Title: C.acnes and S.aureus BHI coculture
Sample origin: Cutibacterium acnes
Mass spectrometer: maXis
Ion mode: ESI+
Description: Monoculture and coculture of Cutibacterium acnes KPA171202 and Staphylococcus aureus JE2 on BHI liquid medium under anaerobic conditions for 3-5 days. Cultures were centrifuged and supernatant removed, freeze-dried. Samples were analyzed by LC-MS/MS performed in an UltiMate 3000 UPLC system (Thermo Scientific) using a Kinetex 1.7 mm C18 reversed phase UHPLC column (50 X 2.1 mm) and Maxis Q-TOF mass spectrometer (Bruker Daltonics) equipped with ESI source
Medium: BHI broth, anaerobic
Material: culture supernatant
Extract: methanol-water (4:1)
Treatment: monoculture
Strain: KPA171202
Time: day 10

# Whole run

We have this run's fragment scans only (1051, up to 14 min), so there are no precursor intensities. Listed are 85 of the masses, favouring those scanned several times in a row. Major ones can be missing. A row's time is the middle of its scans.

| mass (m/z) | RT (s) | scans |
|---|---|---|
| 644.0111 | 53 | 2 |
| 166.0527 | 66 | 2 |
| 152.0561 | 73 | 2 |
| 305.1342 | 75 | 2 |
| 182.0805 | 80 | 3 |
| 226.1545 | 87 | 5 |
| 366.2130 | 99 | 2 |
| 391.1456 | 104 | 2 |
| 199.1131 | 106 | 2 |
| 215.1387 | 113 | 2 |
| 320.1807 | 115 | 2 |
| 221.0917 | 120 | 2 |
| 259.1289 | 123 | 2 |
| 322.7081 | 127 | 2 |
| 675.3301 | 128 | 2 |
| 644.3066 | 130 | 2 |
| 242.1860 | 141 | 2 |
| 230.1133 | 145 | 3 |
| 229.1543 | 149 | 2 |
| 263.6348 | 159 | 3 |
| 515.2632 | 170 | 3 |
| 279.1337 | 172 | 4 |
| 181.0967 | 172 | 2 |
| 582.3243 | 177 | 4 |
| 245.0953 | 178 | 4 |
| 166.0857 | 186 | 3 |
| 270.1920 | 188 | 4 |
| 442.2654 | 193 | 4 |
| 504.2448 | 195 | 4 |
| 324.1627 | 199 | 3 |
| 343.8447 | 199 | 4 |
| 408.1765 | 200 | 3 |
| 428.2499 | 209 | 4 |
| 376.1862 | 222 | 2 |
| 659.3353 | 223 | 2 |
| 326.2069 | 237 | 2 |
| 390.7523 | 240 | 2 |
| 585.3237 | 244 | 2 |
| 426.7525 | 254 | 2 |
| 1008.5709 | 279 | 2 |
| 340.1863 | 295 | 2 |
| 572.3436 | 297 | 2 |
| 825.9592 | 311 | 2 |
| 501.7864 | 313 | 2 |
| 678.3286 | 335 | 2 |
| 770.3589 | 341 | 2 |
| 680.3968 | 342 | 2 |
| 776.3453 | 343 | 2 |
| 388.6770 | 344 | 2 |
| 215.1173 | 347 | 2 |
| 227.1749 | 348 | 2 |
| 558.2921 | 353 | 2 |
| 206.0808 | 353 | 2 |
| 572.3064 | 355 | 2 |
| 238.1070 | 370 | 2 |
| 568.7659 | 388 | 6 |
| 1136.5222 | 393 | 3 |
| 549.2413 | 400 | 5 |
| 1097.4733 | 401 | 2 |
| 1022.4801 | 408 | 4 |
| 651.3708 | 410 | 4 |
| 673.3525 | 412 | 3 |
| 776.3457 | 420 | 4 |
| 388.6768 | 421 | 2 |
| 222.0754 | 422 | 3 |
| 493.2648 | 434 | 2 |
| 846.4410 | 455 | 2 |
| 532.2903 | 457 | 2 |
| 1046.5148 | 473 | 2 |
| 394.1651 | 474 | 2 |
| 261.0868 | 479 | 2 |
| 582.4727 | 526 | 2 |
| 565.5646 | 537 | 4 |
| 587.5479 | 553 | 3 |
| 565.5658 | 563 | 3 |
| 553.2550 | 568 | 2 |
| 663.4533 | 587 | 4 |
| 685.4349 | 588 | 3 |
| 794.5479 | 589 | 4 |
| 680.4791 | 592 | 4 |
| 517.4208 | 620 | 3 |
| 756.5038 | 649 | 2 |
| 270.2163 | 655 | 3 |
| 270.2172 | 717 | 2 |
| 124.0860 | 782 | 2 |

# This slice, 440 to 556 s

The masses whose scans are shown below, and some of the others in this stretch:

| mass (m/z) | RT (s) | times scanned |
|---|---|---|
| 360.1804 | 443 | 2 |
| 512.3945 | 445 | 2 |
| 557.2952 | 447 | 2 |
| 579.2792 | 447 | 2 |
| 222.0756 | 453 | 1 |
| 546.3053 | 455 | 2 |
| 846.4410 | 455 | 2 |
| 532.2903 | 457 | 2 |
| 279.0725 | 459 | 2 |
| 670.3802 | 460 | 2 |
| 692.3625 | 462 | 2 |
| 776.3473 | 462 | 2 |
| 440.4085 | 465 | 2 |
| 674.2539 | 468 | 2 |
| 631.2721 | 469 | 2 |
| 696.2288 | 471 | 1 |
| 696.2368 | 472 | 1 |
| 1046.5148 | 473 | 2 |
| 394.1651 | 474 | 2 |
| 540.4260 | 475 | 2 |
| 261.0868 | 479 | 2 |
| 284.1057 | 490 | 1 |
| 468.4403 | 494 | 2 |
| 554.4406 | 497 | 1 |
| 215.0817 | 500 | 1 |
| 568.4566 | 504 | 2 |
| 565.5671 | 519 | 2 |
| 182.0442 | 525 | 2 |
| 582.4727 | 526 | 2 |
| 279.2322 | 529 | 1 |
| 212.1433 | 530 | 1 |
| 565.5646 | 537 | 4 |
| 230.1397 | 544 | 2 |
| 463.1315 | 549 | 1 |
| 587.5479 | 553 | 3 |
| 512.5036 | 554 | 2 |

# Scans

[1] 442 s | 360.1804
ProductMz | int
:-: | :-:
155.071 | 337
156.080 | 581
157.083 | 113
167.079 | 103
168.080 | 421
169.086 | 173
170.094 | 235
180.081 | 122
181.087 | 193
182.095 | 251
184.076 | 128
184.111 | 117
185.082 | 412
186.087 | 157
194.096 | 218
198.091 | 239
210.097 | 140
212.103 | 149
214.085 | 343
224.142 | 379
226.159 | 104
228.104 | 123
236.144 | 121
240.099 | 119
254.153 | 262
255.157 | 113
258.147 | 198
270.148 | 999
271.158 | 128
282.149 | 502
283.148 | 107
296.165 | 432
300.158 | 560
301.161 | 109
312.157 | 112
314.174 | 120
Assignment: Likely formula C20H25NO5 ([M+H]+, ion C20H26NO5+).
Peak formulas, by exact mass: 155.071: C11H9N+•; 156.080: C11H10N+; 168.080: C12H10N+ loss of C8H16O5; 180.081: C13H10N+ loss of C7H16O5; 181.087: C13H11N+•; 182.095: C13H12N+ loss of C7H14O5; 184.111: C13H14N+ loss of C7H12O5; 185.082: C12H11NO+•; 194.096: C14H12N+ loss of C6H14O5; 198.091: C13H12NO+ loss of C7H14O4; 212.103: C11H16O4+•; 214.085: C13H12NO2+ loss of C7H14O3; 224.142: C16H18N+ loss of C4H8O5; 226.159: C16H20N+ loss of C4H6O5; 240.099: C12H16O5+•; 254.153: C17H20NO+ loss of C3H6O4; 258.147: C16H20NO2+ loss of C4H6O3; 270.148: C17H20NO2+ loss of C3H6O3; 282.149: C18H20NO2+ loss of C2H6O3; 300.158: C18H22NO3+ loss of C2H4O2; 312.157: C19H22NO3+ loss of CH4O2; 314.174: C19H24NO3+ loss of CH2O2

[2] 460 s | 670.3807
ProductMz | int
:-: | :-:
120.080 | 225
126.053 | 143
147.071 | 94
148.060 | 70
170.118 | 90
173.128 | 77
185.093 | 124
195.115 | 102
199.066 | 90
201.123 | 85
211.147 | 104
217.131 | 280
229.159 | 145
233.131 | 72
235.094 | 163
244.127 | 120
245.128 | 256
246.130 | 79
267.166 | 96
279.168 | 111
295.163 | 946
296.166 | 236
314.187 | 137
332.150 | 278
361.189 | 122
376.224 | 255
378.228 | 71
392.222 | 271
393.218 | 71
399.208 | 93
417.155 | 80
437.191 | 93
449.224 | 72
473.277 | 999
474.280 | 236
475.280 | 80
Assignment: Likely formula C35H51N5O8 ([M+H]+, ion C35H52N5O8+). Likely class: Polypeptides.
Peak formulas, by exact mass: 120.080: C8H10N+; 126.053: C4H6N4O+•; 173.128: C8H17N2O2+; 185.093: C11H11N3+•; 195.115: C15H15+; 201.123: C9H17N2O3+; 211.147: C16H19+; 229.159: C16H21O+; 233.131: C18H17+; 235.094: C11H13N3O3+•; 245.128: C14H17N2O2+; 279.168: C15H23N2O3+; 295.163: C15H23N2O4+; 314.187: C20H26O3+•; 332.150: C19H18N5O+; 361.189: C23H25N2O2+; 392.222: C25H30NO3+; 437.191: C21H29N2O8+; 473.277: C30H37N2O3+ loss of C5H15N3O5

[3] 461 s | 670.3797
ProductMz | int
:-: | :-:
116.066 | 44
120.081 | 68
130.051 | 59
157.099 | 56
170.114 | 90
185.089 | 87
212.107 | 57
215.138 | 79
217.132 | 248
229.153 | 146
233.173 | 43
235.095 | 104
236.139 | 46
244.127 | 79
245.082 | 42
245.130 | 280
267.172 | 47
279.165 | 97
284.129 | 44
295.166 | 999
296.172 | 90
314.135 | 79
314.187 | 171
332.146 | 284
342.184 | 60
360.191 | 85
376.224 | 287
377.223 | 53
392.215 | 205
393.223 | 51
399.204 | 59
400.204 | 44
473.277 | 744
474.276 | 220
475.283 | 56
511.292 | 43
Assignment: Likely formula C35H51N5O8 ([M+H]+, ion C35H52N5O8+). Likely class: Polypeptides.
Peak formulas, by exact mass: 120.081: C8H10N+; 215.138: C10H19N2O3+; 217.132: C13H17N2O+; 229.153: C11H21N2O3+; 233.173: C12H25O4+; 235.095: C13H15O4+; 236.139: C12H18N3O2+; 279.165: C10H23N4O5+; 295.166: C18H21N3O+•; 314.187: C20H26O3+•; 360.191: C19H26N3O4+; 392.215: C20H30N3O5+; 393.223: C17H33N2O8+; 473.277: C30H37N2O3+ loss of C5H15N3O5; 511.292: C33H39N2O3+

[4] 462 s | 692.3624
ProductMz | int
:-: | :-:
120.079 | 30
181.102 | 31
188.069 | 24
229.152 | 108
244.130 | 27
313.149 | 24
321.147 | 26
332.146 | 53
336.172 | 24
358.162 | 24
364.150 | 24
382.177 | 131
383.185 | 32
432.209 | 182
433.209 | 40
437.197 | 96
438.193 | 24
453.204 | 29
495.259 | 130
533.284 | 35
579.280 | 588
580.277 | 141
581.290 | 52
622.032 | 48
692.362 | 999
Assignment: Comes out with scan 2, and the two masses fit one molecule, C35H51N5O8, as [M+H]+ there and [M+Na]+ here. That would make the ion C35H51N5NaO8+.
Peak formulas, by exact mass: 120.079: C6H11NNa+; 229.152: C9H22N2NaO3+; 244.130: C13H19NNaO2+; 313.149: C13H21N4O5+; 321.147: C21H21O3+; 382.177: C24H25NNaO2+; 383.185: C23H27O5+; 437.197: C18H30N4NaO7+; 438.193: C17H29N5NaO7+; 581.290: C29H42N4NaO7+ loss of C6H9NO; 692.362: C35H51N5NaO8+ precursor

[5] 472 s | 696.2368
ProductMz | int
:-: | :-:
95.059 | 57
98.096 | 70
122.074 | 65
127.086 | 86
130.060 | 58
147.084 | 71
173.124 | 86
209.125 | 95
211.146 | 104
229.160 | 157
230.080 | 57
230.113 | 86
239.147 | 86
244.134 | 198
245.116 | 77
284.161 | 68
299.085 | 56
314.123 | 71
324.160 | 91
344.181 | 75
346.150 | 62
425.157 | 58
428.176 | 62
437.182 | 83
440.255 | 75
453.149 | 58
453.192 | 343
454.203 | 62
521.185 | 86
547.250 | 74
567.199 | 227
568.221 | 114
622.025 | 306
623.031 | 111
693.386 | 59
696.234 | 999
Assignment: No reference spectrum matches. No formula scored well. By mass alone: 98.096 C6H12N+, 95.059 C5H7N2+.

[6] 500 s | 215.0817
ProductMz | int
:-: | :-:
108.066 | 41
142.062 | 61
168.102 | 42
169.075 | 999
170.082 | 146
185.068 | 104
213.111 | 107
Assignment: Likely formula C12H10N2O2 ([M+H]+, ion C12H11N2O2+).
Possible structures for C12H10N2O2 [M+H]+ (probability): 4,9-dihydro-3H-pyrido[3,4-b]indole-3-carboxylic acid, O=C(O)C1Cc2c([nH]c3ccccc23)C=N1, p=0.15; 1H-perimidin-2-ylmethanediol, OC(O)C1=Nc2cccc3cccc(c23)N1, p=0.04; 3,6-dihydropyrrolo[3,2-e]indol-2-ylmethyl formate, O=COCc1cc2c(ccc3[nH]ccc32)[nH]1, p=0.03; other, p=0.78
Peak formulas, by exact mass: 169.075: C11H9N2+ loss of CH2O2; 170.082: C11H10N2+•

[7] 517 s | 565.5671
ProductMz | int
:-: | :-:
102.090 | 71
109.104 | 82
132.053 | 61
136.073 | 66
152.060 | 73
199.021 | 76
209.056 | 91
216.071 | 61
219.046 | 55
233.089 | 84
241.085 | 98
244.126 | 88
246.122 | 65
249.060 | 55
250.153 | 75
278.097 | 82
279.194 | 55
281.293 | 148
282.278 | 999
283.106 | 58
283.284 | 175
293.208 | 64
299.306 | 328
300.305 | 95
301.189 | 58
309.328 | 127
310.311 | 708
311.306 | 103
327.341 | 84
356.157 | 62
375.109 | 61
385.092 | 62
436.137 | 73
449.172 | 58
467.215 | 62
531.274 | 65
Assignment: Best ion formula, uncertain: C36H73N2O2+.

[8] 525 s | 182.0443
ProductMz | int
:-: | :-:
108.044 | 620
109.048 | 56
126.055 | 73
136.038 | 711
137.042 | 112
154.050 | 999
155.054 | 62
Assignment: Likely formula C8H7NO4 ([M+H]+, ion C8H8NO4+).
Peak formulas, by exact mass: 108.044: C6H6NO+ loss of C2H2O3; 126.055: C6H8NO2+ loss of C2O2; 136.038: C7H6NO2+ loss of CH2O2; 154.050: C7H8NO3+ loss of CO

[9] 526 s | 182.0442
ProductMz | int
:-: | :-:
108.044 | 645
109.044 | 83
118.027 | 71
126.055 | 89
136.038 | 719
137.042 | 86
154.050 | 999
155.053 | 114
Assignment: Likely formula C8H7NO4 ([M+H]+, ion C8H8NO4+).
Peak formulas, by exact mass: 108.044: C6H6NO+ loss of C2H2O3; 118.027: C7H4NO+ loss of CH2O2 + H2O; 126.055: C6H8NO2+ loss of C2O2; 136.038: C7H6NO2+ loss of CH2O2; 154.050: C7H8NO3+ loss of CO

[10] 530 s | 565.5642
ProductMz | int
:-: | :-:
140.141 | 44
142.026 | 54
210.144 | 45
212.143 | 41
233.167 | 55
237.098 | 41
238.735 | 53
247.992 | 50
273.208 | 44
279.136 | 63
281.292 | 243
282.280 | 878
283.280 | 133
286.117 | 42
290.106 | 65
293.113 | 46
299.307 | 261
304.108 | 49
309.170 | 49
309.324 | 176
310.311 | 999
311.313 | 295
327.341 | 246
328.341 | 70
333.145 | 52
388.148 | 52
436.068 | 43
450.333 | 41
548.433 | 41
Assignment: Ion formula C36H73N2O2+; adduct and structure open. This scan alone may not settle the call.

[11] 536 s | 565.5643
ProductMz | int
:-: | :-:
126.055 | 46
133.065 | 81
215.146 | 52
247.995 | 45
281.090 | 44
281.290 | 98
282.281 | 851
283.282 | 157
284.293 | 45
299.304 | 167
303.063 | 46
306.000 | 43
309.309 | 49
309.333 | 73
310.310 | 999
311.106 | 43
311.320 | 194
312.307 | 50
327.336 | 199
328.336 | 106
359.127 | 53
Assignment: [M+H]+ of C36H72N2O2; a weak lead is N-[2-(hexadecanoylamino)ethyl]octadecanamide, CCCCCCCCCCCCCCCCCC(=O)NCCNC(=O)CCCCCCCCCCCCCCC or something close to it. This scan alone may not settle the call.
Peak formulas, by exact mass: 126.055: C6H8NO2+; 284.293: C18H38NO+; 299.304: C18H39N2O+; 310.310: C20H40NO+; 327.336: C20H43N2O+

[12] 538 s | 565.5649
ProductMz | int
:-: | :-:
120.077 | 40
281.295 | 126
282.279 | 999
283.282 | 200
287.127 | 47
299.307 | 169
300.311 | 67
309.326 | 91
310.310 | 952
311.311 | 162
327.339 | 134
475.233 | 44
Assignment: Likely N-[2-(hexadecanoylamino)ethyl]octadecanamide, CCCCCCCCCCCCCCCCCC(=O)NCCNC(=O)CCCCCCCCCCCCCCC or a close isomer (C36H72N2O2, [M+H]+).
Peak formulas, by exact mass: 281.295: C18H37N2+; 282.279: C18H36NO+; 309.326: C20H41N2+; 310.310: C20H40NO+

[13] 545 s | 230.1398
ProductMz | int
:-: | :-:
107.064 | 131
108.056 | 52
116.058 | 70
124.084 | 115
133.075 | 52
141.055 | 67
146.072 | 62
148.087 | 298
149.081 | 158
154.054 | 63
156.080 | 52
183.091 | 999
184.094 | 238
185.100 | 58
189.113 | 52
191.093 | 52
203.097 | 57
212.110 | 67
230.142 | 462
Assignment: Best ion formula, uncertain: C12H16N5+. Another ion of the same compound would help confirm this.

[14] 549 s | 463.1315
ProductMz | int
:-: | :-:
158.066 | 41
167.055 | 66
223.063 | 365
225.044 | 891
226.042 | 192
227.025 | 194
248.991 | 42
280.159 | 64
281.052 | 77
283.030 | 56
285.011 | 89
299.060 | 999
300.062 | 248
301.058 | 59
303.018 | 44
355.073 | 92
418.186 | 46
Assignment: Reads as siloxane background ion.

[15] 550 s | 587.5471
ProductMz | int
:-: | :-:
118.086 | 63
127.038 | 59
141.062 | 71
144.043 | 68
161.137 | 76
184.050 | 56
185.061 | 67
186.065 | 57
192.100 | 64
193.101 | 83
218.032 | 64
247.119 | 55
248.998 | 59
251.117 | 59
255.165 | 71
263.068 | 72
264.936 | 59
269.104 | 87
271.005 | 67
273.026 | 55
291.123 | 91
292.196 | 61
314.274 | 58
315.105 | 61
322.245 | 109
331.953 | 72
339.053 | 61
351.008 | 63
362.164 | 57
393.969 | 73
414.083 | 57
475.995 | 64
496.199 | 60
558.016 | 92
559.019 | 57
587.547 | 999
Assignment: Ion formula C36H72N2NaO2+; adduct and structure open. Another ion of the same compound would help confirm this.

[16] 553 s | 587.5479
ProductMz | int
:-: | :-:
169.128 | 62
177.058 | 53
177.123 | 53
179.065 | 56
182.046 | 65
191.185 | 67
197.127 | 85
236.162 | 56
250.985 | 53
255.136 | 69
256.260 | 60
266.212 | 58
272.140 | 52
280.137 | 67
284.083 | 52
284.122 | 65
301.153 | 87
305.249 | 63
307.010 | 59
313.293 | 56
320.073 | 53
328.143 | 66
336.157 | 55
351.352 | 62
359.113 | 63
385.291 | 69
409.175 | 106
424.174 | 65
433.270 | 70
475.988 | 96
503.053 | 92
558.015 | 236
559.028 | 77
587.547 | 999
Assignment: Ion formula C36H72N2NaO2+; adduct and structure open. Another ion of the same compound would help confirm this.

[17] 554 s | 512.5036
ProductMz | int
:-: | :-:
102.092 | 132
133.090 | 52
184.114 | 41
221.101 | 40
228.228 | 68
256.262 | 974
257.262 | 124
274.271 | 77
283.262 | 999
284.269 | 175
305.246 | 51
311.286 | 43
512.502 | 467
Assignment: Ion formula C32H66NO3+; adduct and structure open. This scan alone may not settle the call.
Possible structures for C32H65NO3 [M+H]+ (probability): 2-[dodecyl(2-hydroxyethyl)amino]ethyl hexadecanoate, CCCCCCCCCCCCCCCC(=O)OCCN(CCO)CCCCCCCCCCCC, p=0.10; other, p=0.90
Peak formulas, by exact mass: 102.092: C5H12NO+; 256.262: C16H34NO+; 283.262: C18H35O2+; 512.502: C32H66NO3+ precursor

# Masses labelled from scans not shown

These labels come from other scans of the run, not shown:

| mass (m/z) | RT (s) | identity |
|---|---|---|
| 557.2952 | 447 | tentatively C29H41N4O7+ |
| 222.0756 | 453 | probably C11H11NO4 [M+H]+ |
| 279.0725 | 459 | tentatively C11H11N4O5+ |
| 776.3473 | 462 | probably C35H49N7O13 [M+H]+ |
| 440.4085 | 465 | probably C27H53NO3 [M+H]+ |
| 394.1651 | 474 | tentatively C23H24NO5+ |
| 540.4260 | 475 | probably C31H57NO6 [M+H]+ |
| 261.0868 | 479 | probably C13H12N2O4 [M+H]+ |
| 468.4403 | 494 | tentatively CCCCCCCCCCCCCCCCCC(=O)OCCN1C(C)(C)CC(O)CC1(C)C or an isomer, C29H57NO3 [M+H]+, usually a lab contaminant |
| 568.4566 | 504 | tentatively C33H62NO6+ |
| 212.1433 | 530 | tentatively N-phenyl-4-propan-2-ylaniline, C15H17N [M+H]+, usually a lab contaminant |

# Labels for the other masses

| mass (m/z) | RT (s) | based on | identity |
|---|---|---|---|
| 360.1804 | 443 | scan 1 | probably C20H25NO5 [M+H]+ |
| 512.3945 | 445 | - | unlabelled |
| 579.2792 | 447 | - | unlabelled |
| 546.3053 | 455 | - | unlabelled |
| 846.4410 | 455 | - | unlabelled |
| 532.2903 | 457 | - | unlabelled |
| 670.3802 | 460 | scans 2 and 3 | probably C35H51N5O8 [M+H]+ |
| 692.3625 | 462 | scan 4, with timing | probably [M+Na]+ of the molecule that gives 670.3802 (C35H51N5O8) |
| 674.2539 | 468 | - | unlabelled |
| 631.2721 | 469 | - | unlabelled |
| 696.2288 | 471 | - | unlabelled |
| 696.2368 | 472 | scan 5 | unlabelled |
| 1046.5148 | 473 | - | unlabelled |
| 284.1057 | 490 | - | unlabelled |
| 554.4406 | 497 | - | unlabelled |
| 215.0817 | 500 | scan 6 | probably C12H10N2O2 [M+H]+ |
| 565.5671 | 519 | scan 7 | tentatively C36H73N2O2+ |
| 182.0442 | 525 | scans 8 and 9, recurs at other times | probably C8H7NO4 [M+H]+ (perhaps background, or a peak's tail) |
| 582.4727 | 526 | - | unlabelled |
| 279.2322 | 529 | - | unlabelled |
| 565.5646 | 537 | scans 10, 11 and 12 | likely N-[2-(hexadecanoylamino)ethyl]octadecanamide or an isomer, C36H72N2O2 [M+H]+, usually a lab contaminant |
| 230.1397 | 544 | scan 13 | tentatively C12H16N5+ |
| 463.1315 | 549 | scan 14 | probably a siloxane background ion |
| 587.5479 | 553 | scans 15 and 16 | probably C36H72N2NaO2+ |
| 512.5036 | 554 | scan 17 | probably C32H66NO3+ |

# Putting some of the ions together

- At 460 s, 2 masses probably come from one molecule, C35H51N5O8: 670.3802 [M+H]+ and 692.3625 [M+Na]+.